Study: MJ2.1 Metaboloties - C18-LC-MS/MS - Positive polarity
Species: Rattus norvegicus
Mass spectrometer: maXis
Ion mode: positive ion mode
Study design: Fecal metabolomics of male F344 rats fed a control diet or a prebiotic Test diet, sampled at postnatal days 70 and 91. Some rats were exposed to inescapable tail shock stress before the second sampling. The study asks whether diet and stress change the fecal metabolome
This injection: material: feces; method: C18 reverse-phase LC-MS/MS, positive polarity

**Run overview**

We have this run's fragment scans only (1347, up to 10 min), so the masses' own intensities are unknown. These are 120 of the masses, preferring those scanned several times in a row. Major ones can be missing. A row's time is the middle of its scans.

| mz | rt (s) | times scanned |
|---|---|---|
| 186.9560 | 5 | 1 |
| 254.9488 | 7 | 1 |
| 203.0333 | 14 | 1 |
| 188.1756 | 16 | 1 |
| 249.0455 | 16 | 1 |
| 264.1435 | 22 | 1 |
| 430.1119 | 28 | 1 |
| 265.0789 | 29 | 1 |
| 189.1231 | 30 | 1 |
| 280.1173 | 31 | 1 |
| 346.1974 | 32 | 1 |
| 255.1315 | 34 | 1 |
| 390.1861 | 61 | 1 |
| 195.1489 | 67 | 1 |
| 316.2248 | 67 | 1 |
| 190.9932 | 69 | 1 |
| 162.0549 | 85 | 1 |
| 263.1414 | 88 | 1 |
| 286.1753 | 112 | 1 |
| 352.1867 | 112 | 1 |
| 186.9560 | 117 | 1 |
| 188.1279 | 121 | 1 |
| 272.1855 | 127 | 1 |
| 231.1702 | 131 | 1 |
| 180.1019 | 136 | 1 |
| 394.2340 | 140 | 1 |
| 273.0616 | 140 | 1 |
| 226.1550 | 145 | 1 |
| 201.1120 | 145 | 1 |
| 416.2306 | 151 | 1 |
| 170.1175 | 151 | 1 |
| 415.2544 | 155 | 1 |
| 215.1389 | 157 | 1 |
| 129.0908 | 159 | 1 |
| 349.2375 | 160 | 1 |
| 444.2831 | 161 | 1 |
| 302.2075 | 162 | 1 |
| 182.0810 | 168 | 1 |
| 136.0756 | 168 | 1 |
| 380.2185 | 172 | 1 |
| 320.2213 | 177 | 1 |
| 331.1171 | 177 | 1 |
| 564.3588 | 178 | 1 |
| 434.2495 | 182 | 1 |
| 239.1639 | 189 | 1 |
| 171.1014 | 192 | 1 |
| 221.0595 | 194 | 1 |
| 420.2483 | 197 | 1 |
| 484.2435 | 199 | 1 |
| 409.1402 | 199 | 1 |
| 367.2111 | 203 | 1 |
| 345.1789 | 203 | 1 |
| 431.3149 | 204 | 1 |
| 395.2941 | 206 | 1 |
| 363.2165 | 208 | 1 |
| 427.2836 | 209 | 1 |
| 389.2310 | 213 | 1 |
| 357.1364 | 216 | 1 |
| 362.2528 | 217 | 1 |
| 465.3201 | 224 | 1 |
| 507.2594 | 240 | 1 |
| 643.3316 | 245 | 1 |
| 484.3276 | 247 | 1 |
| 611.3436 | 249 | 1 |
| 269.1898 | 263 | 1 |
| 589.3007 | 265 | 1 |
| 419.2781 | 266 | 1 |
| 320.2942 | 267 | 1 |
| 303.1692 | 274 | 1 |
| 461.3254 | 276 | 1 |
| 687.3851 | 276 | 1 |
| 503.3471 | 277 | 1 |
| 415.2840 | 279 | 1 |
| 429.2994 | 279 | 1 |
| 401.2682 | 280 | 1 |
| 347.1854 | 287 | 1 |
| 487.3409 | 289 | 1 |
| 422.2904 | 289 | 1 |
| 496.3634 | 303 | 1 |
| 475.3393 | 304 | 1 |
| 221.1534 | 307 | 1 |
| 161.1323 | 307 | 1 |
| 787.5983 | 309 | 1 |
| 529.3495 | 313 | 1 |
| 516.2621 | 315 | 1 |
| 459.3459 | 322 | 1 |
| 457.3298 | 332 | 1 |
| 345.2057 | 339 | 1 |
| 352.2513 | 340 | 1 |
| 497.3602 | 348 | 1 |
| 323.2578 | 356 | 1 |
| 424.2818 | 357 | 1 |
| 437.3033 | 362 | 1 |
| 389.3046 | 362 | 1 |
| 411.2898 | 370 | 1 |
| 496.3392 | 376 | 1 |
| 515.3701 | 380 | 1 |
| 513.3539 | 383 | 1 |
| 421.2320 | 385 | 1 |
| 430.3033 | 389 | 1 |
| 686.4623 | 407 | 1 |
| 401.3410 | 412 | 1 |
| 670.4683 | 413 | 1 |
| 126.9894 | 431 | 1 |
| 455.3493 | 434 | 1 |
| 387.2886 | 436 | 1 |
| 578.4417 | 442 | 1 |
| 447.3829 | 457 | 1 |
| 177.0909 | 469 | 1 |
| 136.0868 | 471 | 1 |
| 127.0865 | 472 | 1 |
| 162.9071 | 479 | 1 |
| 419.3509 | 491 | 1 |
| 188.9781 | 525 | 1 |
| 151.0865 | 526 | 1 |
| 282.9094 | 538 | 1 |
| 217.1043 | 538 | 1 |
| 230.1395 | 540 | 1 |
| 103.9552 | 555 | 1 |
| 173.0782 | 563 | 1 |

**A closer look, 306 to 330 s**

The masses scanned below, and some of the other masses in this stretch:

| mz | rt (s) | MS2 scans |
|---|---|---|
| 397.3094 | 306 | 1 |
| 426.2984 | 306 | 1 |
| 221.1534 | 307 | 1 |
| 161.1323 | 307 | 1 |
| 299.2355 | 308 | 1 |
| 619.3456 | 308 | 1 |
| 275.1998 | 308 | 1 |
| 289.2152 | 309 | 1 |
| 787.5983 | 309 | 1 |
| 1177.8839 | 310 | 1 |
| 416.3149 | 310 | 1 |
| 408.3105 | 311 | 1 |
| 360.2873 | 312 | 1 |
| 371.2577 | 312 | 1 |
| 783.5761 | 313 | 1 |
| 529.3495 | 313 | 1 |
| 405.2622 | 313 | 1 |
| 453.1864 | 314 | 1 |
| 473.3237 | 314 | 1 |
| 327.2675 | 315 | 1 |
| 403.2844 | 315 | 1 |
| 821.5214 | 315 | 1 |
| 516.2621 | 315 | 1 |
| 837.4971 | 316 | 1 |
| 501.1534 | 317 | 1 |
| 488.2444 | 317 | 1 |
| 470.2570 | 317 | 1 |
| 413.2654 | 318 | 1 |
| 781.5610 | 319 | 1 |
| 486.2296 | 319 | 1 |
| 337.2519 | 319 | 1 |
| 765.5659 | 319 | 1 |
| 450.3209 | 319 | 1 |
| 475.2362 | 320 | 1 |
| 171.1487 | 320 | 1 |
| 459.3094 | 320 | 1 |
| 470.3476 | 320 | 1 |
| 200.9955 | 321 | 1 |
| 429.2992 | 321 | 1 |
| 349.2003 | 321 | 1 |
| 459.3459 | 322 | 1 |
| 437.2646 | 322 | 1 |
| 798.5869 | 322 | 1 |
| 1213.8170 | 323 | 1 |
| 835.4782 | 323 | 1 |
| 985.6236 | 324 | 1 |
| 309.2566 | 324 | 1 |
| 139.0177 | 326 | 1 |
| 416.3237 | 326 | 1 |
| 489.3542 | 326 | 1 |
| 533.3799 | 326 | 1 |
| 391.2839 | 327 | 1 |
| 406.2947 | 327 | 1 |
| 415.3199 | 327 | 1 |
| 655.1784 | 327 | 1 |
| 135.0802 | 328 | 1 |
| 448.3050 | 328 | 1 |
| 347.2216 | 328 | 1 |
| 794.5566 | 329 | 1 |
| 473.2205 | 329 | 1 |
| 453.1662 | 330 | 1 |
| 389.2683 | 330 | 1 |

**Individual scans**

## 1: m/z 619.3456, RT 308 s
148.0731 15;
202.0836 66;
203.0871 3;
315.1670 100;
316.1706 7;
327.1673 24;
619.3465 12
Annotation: Likely Stercobilinogen, CCC1C(=O)NC(Cc2[nH]c(Cc3[nH]c(CC4NC(=O)C(C)C4CC)c(C)c3CCC(=O)O)c(CCC(=O)O)c2C)C1C (C33H48N4O6, [M+Na]+). (p = 0.77).
Ranked candidates for C33H48N4O6 [M+Na]+:
Stercobilinogen, CCC1C(=O)NC(Cc2[nH]c(Cc3[nH]c(CC4NC(=O)C(C)C4CC)c(C)c3CCC(=O)O)c(CCC(=O)O)c2C)C1C 77%
other 23%
Assigned peaks:
148.0731 C7H11NNaO+
202.0836 C10H13NNaO2+
619.3465 C33H48N4NaO6+ precursor

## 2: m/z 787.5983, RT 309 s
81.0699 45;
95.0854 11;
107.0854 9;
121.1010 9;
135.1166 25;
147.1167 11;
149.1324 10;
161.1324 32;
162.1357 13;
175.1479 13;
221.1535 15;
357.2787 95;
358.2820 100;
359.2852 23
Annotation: The ion is C48H81O8+. What was isolated is the M+2 isotope of that ion. (p = 0.92)

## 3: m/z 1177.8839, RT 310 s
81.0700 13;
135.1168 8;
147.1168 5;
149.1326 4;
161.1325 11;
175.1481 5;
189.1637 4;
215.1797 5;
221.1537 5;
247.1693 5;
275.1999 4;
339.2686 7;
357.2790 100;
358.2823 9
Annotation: Low-mass fragments fit 161.1325 C12H17+, 147.1168 C11H15+, 135.1168 C10H15+, 81.0700 C6H9+. No formula scored well. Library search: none.

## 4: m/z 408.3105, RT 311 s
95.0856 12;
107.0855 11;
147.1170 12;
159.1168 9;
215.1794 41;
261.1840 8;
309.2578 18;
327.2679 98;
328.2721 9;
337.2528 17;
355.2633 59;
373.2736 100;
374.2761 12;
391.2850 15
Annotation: Tentatively 12-Ketolithocholic acid, CC(CCC(=O)O)C1CCC2C3CCC4CC(O)CCC4(C)C3CC(=O)C12C (C24H38O4, [M+NH4]+). (p = 0.55). Class: Steroids and steroid derivatives.
Ranked candidates for C24H38O4 [M+NH4]+:
12-Ketolithocholic acid, CC(CCC(=O)O)C1CCC2C3CCC4CC(O)CCC4(C)C3CC(=O)C12C 55%
7beta-Hydroxy-12-oxo-5beta-cholan-24-oic Acid, CC(CCC(=O)O)C1CCC2C3C(O)CC4CCCCC4(C)C3CC(=O)C12C 7%
3a,7k-chenodeoxy-cholic-acid, CC(CCC(=O)O)C1CCC2C3C(=O)CC4CC(O)CCC4(C)C3CCC12C 6%
other 32%
Assigned peaks:
95.0856 C7H11+
107.0855 C8H11+
147.1170 C11H15+
159.1168 C12H15+
215.1794 C16H23+
261.1840 C17H25O2+
309.2578 C23H33+
327.2679 C23H35O+
337.2528 C24H33O+
355.2633 C24H35O2+ (loss of 2 H2O + NH3)
373.2736 C24H37O3+ (loss of H2O + NH3)
391.2850 C24H39O4+ (loss of NH3)

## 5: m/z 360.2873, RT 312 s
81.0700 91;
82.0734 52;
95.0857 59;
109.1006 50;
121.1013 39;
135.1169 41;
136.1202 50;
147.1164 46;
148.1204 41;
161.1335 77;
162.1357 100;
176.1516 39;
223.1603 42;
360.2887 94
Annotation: Tentative composition C23H38NO2+. This scan alone may not settle the call.

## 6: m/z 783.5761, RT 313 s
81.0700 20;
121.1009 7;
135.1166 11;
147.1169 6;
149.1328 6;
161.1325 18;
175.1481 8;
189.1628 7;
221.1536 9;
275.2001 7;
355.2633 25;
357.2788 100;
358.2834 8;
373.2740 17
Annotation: Tentative composition C48H79O8+. (p = 0.58).
Ranked candidates for C48H78O8 [M+H]+:
CC(CCC(=O)O)C1CCC2C3C(O)CC4CC(OC(=O)CCC(C)C5CCC6C7C(O)CC8CC(O)CCC8(C)C7CC(O)C56C)CCC4(C)C3CCC12C 8%
CC(CCC(=O)OC1CCC2(C)C(C1)CC(O)C1C2CC(O)C2(C)C(C(C)CCC(=O)O)CCC12)C1CCC2C3CCC4CC(O)CCC4(C)C3CC(O)C12C 3%
other 89%
Assigned peaks:
81.0700 C6H9+
121.1009 C9H13+
135.1166 C10H15+
147.1169 C11H15+
149.1328 C11H17+
161.1325 C12H17+
175.1481 C13H19+
189.1628 C14H21+
221.1536 C14H21O2+
275.2001 C18H27O2+
355.2633 C24H35O2+
357.2788 C24H37O2+
373.2740 C24H37O3+

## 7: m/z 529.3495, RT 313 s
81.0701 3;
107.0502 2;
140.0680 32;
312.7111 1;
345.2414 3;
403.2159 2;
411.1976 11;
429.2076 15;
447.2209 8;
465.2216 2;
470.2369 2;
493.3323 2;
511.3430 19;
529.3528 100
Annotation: Tentative composition C30H50NaO6+. Another ion of the same compound would help confirm this.

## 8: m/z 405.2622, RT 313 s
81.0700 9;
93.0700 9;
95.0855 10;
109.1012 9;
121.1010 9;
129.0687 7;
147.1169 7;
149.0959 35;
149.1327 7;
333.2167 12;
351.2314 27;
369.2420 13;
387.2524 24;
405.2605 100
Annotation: Precursor loses H2O to 387.2524, 2 H2O to 369.2420, 3 H2O to 351.2314. Low-mass fragments fit 149.1327 C11H17+, 147.1169 C11H15+, 121.1010 C9H13+, 109.1012 C8H13+, 95.0855 C7H11+, 93.0700 C7H9+, 81.0700 C6H9+. No formula scored well. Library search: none. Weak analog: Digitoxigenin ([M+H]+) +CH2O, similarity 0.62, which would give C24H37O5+.

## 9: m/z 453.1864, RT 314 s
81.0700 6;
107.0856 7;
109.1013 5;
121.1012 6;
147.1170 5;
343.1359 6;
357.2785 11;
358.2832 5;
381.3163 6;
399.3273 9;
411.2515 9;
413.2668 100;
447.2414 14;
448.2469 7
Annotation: Low-mass fragments fit 121.1012 C9H13+, 109.1013 C8H13+, 107.0856 C8H11+, 81.0700 C6H9+. No formula scored well. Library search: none.

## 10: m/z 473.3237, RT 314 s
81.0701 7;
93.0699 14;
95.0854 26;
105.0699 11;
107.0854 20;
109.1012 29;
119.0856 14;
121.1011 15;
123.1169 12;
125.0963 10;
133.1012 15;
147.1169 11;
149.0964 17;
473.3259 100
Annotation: Ion C29H45O5+, likely [M+H]+ of C29H44O5; structure open. This scan alone may not settle the call. (p = 0.81).
Assigned peaks:
81.0701 C6H9+
93.0699 C7H9+
95.0854 C7H11+
105.0699 C8H9+
107.0854 C8H11+
109.1012 C8H13+
119.0856 C9H11+
121.1011 C9H13+
123.1169 C9H15+
125.0963 C8H13O+
133.1012 C10H13+
147.1169 C11H15+
149.0964 C10H13O+
473.3259 C29H45O5+ precursor

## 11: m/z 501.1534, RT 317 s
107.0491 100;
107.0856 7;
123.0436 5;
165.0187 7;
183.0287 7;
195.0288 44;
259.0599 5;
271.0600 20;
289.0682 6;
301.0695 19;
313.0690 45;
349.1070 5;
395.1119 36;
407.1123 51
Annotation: Ion C29H25O8+, likely [M+H]+ of C29H24O8; structure open. (p = 0.96).
Ranked candidates for C29H24O8 [M+H]+:
gericudranin D, O=C1c2c(O)c(Cc3ccc(O)cc3)c(O)c(Cc3ccc(O)cc3)c2OC(c2ccc(O)cc2)C1O 13%
other 87%
Assigned peaks:
107.0491 C7H7O+
107.0856 C8H11+
123.0436 C7H7O2+
165.0187 C8H5O4+
183.0287 C8H7O5+
195.0288 C9H7O5+
259.0599 C14H11O5+
271.0600 C15H11O5+
301.0695 C16H13O6+
313.0690 C17H13O6+
349.1070 C21H17O5+
395.1119 C22H19O7+
407.1123 C23H19O7+ (loss of C6H6O)

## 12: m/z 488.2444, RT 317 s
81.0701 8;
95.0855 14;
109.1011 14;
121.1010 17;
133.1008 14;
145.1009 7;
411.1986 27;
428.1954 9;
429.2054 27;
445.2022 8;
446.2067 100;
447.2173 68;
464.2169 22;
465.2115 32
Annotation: Low-mass fragments fit 145.1009 C11H13+, 133.1008 C10H13+, 121.1010 C9H13+, 109.1011 C8H13+, 95.0855 C7H11+, 81.0701 C6H9+. No formula scored well. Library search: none.

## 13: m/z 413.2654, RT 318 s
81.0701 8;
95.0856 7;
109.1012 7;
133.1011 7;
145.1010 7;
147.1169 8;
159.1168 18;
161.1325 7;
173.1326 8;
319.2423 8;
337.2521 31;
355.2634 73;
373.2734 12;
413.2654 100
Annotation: The ion is C24H38NaO4+. (p = 1.00). Class: Steroids and steroid derivatives.
Assigned peaks:
81.0701 C6H9+
95.0856 C7H11+
109.1012 C8H13+
133.1011 C10H13+
145.1010 C11H13+
147.1169 C11H15+
159.1168 C12H15+
161.1325 C12H17+
173.1326 C13H17+
319.2423 C24H31+
337.2521 C24H33O+
355.2634 C24H35O2+
373.2734 C24H37O3+ (loss of HNaO)
413.2654 C24H38NaO4+ precursor

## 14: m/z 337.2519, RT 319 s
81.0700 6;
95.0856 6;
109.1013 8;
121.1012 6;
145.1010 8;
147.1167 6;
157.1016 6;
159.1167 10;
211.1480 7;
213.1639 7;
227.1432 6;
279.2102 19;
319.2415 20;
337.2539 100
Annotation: Tentative composition C24H33O+. (p = 0.62).
Assigned peaks:
81.0700 C6H9+
95.0856 C7H11+
109.1013 C8H13+
121.1012 C9H13+
145.1010 C11H13+
147.1167 C11H15+
157.1016 C12H13+
159.1167 C12H15+
211.1480 C16H19+
213.1639 C16H21+
227.1432 C16H19O+
279.2102 C21H27+ (loss of C3H6O)
319.2415 C24H31+ (loss of H2O)
337.2539 C24H33O+ precursor

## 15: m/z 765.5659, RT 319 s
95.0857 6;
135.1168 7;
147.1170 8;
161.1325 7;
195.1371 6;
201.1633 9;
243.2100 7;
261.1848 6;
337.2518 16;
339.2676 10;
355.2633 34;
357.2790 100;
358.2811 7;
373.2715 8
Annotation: [M+H]+ of C48H76O7; a weak lead is CC(CCC(=O)OC1CCC2(C)C(C1)CC(O)C1C2CCC2(C)C(C(C)CCC(=O)O)CCC12)C1CCC2C3C(=O)CC4CC(O)CCC4(C)C3CCC12C or something close to it. This scan alone may not settle the call. (p = 0.51).
Ranked candidates:
CC(CCC(=O)OC1CCC2(C)C(C1)CC(O)C1C2CCC2(C)C(C(C)CCC(=O)O)CCC12)C1CCC2C3C(=O)CC4CC(O)CCC4(C)C3CCC12C as [M+H]+ 22%
CC(CCC(=O)O)C1CCC2C3C(O)CC4CC(OC(=O)CCC(C)C5CCC6C7C(O)CC8CC(O)CCC8(C)C7CC(O)C56C)CCC4(C)C3CCC12C as [M+H-H2O]+ 7%
CC(CCC(=O)OC1CCC2(C)C(CCC3C2CC(O)C2(C)C(C(C)CCC(=O)O)CCC32)C1)C1CCC2C3CCC4CC(O)CCC4(C)C3CC(=O)C12C as [M+H]+ 4%
other 67%
Assigned peaks:
95.0857 C7H11+
135.1168 C10H15+
147.1170 C11H15+
161.1325 C12H17+
195.1371 C12H19O2+
201.1633 C15H21+
243.2100 C18H27+
261.1848 C17H25O2+
337.2518 C24H33O+
339.2676 C24H35O+
355.2633 C24H35O2+
357.2790 C24H37O2+

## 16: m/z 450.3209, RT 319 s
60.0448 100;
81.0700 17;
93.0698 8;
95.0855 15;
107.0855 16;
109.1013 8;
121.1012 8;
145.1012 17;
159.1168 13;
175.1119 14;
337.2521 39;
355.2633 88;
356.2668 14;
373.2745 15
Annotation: Tentative composition C26H44NO5+. (p = 0.78). Class: Steroids and steroid derivatives.
Assigned peaks:
81.0700 C6H9+
93.0698 C7H9+
95.0855 C7H11+
107.0855 C8H11+
109.1013 C8H13+
121.1012 C9H13+
145.1012 C11H13+
159.1168 C12H15+
175.1119 C12H15O+
337.2521 C24H33O+
355.2633 C24H35O2+
373.2745 C24H37O3+ (loss of C2H7NO2)

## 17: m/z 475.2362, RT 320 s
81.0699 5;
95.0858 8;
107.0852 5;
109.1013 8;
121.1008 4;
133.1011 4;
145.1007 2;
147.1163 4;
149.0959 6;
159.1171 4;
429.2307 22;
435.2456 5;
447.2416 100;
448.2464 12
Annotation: Tentative composition C20H35N4O9+. This spectrum alone may not be enough to confirm it.

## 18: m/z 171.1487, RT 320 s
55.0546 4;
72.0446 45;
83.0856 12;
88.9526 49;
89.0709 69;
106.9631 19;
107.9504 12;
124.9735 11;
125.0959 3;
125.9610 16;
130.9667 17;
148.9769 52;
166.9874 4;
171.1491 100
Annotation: The ion is C9H19N2O+.

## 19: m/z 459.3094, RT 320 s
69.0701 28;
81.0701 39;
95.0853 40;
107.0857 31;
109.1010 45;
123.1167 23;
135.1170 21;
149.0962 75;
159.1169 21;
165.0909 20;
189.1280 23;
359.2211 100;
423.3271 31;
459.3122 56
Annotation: Tentative composition C28H43O5+. (p = 0.88).
Assigned peaks:
69.0701 C5H9+
81.0701 C6H9+
95.0853 C7H11+
107.0857 C8H11+
109.1010 C8H13+
123.1167 C9H15+
135.1170 C10H15+
149.0962 C10H13O+
159.1169 C12H15+
165.0909 C10H13O2+
189.1280 C13H17O+
359.2211 C22H31O4+
459.3122 C28H43O5+ precursor

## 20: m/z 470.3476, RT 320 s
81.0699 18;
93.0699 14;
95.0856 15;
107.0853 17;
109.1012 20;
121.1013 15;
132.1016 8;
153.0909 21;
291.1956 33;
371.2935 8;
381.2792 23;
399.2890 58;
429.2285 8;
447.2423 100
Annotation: Ion C26H48NO6+, likely [M+NH4]+ of C26H44O6; structure open. (p = 0.97).
Assigned peaks:
81.0699 C6H9+
93.0699 C7H9+
95.0856 C7H11+
107.0853 C8H11+
109.1012 C8H13+
121.1013 C9H13+
153.0909 C9H13O2+
371.2935 C25H39O2+
381.2792 C26H37O2+
399.2890 C26H39O3+

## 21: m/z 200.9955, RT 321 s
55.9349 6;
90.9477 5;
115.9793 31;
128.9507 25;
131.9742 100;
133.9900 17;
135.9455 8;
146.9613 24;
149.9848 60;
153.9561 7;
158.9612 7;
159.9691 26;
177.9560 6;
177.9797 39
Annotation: Likely inorganic or metal-containing ion. (p = 0.80)

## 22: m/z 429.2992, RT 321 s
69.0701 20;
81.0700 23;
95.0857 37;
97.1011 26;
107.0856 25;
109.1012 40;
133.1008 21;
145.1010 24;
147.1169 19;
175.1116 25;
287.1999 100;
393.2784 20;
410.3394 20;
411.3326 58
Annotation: The ion is C27H41O4+. (p = 0.99).
Assigned peaks:
69.0701 C5H9+
81.0700 C6H9+
95.0857 C7H11+
97.1011 C7H13+
107.0856 C8H11+
109.1012 C8H13+
133.1008 C10H13+
145.1010 C11H13+
147.1169 C11H15+
175.1116 C12H15O+
287.1999 C19H27O2+
393.2784 C27H37O2+ (loss of 2 H2O)

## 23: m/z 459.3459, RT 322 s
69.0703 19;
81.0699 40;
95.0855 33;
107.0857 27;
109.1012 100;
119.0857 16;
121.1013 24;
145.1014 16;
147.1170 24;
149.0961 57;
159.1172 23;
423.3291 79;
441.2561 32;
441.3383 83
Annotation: Tentative composition C29H47O4+. (p = 0.52).
Assigned peaks:
69.0703 C5H9+
81.0699 C6H9+
95.0855 C7H11+
107.0857 C8H11+
109.1012 C8H13+
119.0857 C9H11+
121.1013 C9H13+
145.1014 C11H13+
147.1170 C11H15+
149.0961 C10H13O+
159.1172 C12H15+
441.3383 C29H45O3+ (loss of H2O)

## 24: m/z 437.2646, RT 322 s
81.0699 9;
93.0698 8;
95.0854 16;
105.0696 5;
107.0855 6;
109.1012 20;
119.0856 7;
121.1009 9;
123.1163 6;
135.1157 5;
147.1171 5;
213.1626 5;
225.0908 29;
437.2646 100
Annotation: Low-mass fragments fit 147.1171 C11H15+, 123.1163 C9H15+, 121.1009 C9H13+, 119.0856 C9H11+, 109.1012 C8H13+, 107.0855 C8H11+, 105.0696 C8H9+, 95.0854 C7H11+, 93.0698 C7H9+, 81.0699 C6H9+. Ranked ion formulas (unconfirmed): C23H37N2O6+, score 0.26. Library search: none.

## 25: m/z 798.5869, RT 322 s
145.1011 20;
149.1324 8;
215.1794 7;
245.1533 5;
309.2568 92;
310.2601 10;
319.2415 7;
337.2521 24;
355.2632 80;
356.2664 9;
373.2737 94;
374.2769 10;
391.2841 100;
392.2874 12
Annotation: Tentatively 12-Ketolithocholic acid, CC(CCC(=O)O)C1CCC2C3CCC4CC(O)CCC4(C)C3CC(=O)C12C (C24H38O4, [2M+NH4]+). Another ion of the same compound would help confirm this. (p = 0.55).
Assigned peaks:
145.1011 C11H13+
149.1324 C11H17+
215.1794 C16H23+
245.1533 C16H21O2+
309.2568 C23H33+
319.2415 C24H31+
337.2521 C24H33O+
355.2632 C24H35O2+
373.2737 C24H37O3+
391.2841 C24H39O4+

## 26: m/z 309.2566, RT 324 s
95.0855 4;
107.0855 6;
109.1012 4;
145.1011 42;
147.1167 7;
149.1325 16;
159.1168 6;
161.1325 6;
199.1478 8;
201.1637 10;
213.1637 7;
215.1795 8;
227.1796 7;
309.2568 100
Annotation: Tentative composition C23H33+. Another ion of the same compound would help confirm this. (p = 0.84).
Assigned peaks:
95.0855 C7H11+
107.0855 C8H11+
109.1012 C8H13+
145.1011 C11H13+
147.1167 C11H15+
149.1325 C11H17+
159.1168 C12H15+
161.1325 C12H17+
199.1478 C15H19+
201.1637 C15H21+
213.1637 C16H21+ (loss of C7H12)
215.1795 C16H23+ (loss of C7H10)
227.1796 C17H23+ (loss of C6H10)
309.2568 C23H33+ precursor

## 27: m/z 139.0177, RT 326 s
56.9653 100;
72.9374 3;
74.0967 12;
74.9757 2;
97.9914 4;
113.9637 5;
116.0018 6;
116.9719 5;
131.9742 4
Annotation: Likely inorganic or metal-containing ion. (p = 0.80)

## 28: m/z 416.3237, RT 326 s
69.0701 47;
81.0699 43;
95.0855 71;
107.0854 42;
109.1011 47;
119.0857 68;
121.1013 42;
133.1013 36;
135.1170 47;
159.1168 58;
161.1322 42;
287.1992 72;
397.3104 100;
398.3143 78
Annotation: Tentative composition C27H43O3+. What was isolated is the M+1 isotope of that ion. (p = 0.90)

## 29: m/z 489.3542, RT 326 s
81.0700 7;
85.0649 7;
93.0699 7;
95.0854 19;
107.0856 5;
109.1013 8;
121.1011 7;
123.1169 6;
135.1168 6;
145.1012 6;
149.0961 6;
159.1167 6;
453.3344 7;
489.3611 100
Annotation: Precursor loses 2 H2O to 453.3344. Low-mass fragments fit 159.1167 C12H15+, 149.0961 C10H13O+, 145.1012 C11H13+, 135.1168 C10H15+, 123.1169 C9H15+, 121.1011 C9H13+, 109.1013 C8H13+, 107.0856 C8H11+, 95.0854 C7H11+, 93.0699 C7H9+, 85.0649 C5H9O+, 81.0700 C6H9+. Ranked ion formulas (unconfirmed): C30H49O5+, score 0.21; C25H49N2O7+, score 0.11. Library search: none.

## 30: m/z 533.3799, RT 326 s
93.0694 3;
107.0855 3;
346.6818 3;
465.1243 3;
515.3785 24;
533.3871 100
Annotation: Low-mass fragments fit 107.0855 C8H11+, 93.0694 C7H9+. No formula scored well. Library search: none.

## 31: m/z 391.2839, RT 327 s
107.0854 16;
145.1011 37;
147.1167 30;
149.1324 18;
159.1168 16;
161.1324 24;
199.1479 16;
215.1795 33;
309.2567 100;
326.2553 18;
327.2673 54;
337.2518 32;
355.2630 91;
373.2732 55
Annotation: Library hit: 12-Ketolithocholic acid; C24H38O4; [M+H]+; CC(CCC(=O)O)C1CCC2C3CCC4CC(O)CCC4(C)C3CC(=O)C12C. Isomers are not excluded.
Assigned peaks:
107.0854 C8H11+
145.1011 C11H13+
147.1167 C11H15+
149.1324 C11H17+
159.1168 C12H15+
161.1324 C12H17+
199.1479 C15H19+
215.1795 C16H23+
309.2567 C23H33+
327.2673 C23H35O+ (loss of CH2O2 + H2O)
337.2518 C24H33O+ (loss of 3 H2O)
355.2630 C24H35O2+ (loss of 2 H2O)
373.2732 C24H37O3+ (loss of H2O)

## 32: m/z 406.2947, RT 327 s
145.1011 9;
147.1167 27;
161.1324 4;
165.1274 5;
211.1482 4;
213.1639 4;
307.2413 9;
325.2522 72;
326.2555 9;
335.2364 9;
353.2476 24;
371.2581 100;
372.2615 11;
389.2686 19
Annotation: The ion is C24H40NO4+. (p = 1.00). Class: Steroids and steroid derivatives.
Assigned peaks:
145.1011 C11H13+
147.1167 C11H15+
165.1274 C11H17O+
307.2413 C23H31+
325.2522 C23H33O+
335.2364 C24H31O+
353.2476 C24H33O2+ (loss of 2 H2O + NH3)
371.2581 C24H35O3+ (loss of H2O + NH3)
389.2686 C24H37O4+ (loss of NH3)

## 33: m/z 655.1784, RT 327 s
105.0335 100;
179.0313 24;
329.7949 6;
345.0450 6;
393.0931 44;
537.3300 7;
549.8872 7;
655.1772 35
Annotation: Ion C34H32NaO12+, likely [M+Na]+ of C34H32O12; structure open. (p = 0.78).
Assigned peaks:
105.0335 C7H5O+
179.0313 C7H8NaO4+
345.0450 C13H13O11+
393.0931 C20H18NaO7+
655.1772 C34H32NaO12+ precursor

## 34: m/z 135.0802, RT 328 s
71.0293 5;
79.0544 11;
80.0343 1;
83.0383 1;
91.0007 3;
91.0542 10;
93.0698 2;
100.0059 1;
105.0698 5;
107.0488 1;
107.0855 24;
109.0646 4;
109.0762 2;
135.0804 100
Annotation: Ion C9H11O+, likely [M+H]+ of C9H10O; structure open. (p = 0.85).
Ranked candidates for C9H10O [M+H]+:
3,4-Dimethylbenzaldehyde, Cc1ccc(C=O)cc1C 15%
2,4-Dimethylbenzaldehyde, Cc1ccc(C=O)c(C)c1 7%
3,5-Dimethylbenzaldehyde, Cc1cc(C)cc(C=O)c1 4%
other 74%
Assigned peaks:
79.0544 C6H7+ (loss of C3H4O)
91.0542 C7H7+ (loss of C2H4O)
93.0698 C7H9+ (loss of C2H2O)
105.0698 C8H9+ (loss of CH2O)
107.0488 C7H7O+ (loss of C2H4)
107.0855 C8H11+ (loss of CO)
109.0646 C7H9O+ (loss of C2H2)
135.0804 C9H11O+ precursor

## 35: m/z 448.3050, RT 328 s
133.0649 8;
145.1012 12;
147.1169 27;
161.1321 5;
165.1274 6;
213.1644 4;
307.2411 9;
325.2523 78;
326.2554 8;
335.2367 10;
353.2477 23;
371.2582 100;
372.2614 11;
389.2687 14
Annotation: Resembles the [M+NH4]+ spectrum of 6-acetyloxy-7-ethenyl-1,4a,7-trimethyl-3,4,4b,5,6,8,10,10a-octahydro-2H-phenanthrene-1-carboxylic acid (C=CC1(C)CC2=CCC3C(C)(C(=O)O)CCCC3(C)C2CC1OC(C)=O, m/z 378.2639); the precursor differs by +C4H6O. Formula C26H38O5, [M+NH4]+. The formula is firmer than the structure.
Assigned peaks:
145.1012 C11H13+
147.1169 C11H15+
161.1321 C12H17+
165.1274 C11H17O+
213.1644 C16H21+
325.2523 C23H33O+
353.2477 C24H33O2+
371.2582 C24H35O3+ (loss of C2H7NO2)

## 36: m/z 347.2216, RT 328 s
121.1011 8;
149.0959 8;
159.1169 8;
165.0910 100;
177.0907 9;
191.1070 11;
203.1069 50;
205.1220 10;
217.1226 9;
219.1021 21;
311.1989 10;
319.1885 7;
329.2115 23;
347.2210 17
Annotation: Ion C21H31O4+, likely [M+H]+ of C21H30O4; structure open. (p = 0.93).
Ranked candidates for C21H30O4 [M+H]+:
Cc1c(C)c2c(c(C)c1O)C=CC(C)(CCCC(C)CCC(=O)O)O2 (in silico) 13%
other 87%
Assigned peaks:
121.1011 C9H13+
149.0959 C10H13O+
159.1169 C12H15+
165.0910 C10H13O2+
177.0907 C11H13O2+
191.1070 C12H15O2+
203.1069 C13H15O2+
205.1220 C13H17O2+
217.1226 C14H17O2+
219.1021 C13H15O3+
311.1989 C21H27O2+ (loss of 2 H2O)
329.2115 C21H29O3+ (loss of H2O)
347.2210 C21H31O4+ precursor

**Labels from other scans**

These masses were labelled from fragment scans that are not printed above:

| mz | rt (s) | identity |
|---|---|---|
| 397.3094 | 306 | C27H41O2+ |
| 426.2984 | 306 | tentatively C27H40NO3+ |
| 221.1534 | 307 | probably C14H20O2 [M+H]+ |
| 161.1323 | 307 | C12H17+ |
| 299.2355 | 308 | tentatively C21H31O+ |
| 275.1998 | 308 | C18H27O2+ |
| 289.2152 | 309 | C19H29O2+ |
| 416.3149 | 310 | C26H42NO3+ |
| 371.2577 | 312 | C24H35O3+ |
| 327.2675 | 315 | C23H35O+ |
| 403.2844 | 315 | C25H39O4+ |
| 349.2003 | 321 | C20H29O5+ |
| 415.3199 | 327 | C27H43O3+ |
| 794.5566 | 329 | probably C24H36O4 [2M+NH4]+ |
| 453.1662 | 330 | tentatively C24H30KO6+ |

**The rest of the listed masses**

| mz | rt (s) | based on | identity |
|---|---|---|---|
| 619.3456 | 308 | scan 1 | likely Stercobilinogen, C33H48N4O6 [M+Na]+ |
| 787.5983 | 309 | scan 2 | perhaps an isotope peak of C48H81O8+ |
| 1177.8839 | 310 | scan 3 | unassigned |
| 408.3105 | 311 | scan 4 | tentatively 12-Ketolithocholic acid, C24H38O4 [M+NH4]+ |
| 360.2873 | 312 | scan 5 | tentatively C23H38NO2+ |
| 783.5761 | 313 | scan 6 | tentatively C48H79O8+ |
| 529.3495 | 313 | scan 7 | tentatively C30H50NaO6+ |
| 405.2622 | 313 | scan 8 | unassigned |
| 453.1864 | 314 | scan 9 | unassigned |
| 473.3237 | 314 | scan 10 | probably C29H44O5 [M+H]+ |
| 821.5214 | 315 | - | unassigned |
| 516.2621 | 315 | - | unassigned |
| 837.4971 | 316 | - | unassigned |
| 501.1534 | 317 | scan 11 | probably C29H24O8 [M+H]+ |
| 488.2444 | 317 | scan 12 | unassigned |
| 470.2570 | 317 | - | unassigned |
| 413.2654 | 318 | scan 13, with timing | probably [M+Na]+ of the molecule that gives 798.5869 (tentatively 12-Ketolithocholic acid) |
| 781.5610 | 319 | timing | probably [2M+H]+ of the molecule that gives 798.5869 (tentatively 12-Ketolithocholic acid) |
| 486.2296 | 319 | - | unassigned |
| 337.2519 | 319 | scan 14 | tentatively C24H33O+ |
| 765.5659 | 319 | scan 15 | tentatively CC(CCC(=O)OC1CCC2(C)C(C1)CC(O)C1C2CCC2(C)C(C(C)CCC(=O)O)CCC12)C1CCC2C3C(=O)CC4CC(O)CCC4(C)C3CCC12C or an isomer, C48H76O7 [M+H]+ |
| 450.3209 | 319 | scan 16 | tentatively C26H44NO5+ |
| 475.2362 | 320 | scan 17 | tentatively C20H35N4O9+ |
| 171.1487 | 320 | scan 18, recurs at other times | probably C9H19N2O+ (perhaps background, or a peak's tail) |
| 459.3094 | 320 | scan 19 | tentatively C28H43O5+ |
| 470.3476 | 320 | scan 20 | probably C26H44O6 [M+NH4]+ |
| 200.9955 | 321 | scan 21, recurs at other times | probably an inorganic or metal-containing ion (perhaps background, or a peak's tail) |
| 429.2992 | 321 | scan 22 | C27H41O4+ |
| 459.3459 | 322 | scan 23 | tentatively C29H47O4+ |
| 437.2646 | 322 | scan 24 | unassigned |
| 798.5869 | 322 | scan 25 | tentatively 12-Ketolithocholic acid, C24H38O4 [2M+NH4]+ |
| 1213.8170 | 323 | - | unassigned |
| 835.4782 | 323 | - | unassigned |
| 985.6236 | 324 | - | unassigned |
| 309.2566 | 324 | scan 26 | tentatively C23H33+ |
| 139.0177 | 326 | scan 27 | probably an inorganic or metal-containing ion |
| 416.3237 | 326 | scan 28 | perhaps an isotope peak of C27H43O3+ |
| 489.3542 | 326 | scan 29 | unassigned |
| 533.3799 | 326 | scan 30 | unassigned |
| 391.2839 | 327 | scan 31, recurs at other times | putatively 12-Ketolithocholic acid, C24H38O4 [M+H]+ (perhaps background, or a peak's tail) |
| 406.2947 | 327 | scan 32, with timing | probably [M+NH4]+ of the molecule that gives 794.5566 (C24H36O4) |
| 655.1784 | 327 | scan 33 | probably C34H32O12 [M+Na]+ |
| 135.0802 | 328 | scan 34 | probably C9H10O [M+H]+ |
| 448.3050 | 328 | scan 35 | probably C26H38O5 [M+NH4]+ |
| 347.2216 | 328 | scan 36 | probably C21H30O4 [M+H]+ |
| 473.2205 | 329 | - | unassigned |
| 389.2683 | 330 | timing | probably [M+H]+ of the molecule that gives 794.5566 (C24H36O4) |

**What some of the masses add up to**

- At 322 s, 3 masses probably come from one molecule, tentatively 12-Ketolithocholic acid (C24H38O4): 798.5869 [2M+NH4]+, 413.2654 [M+Na]+ and 781.5610 [2M+H]+.
- At 329 s, 3 masses probably come from one molecule, C24H36O4: 794.5566 [2M+NH4]+, 389.2683 [M+H]+ and 406.2947 [M+NH4]+.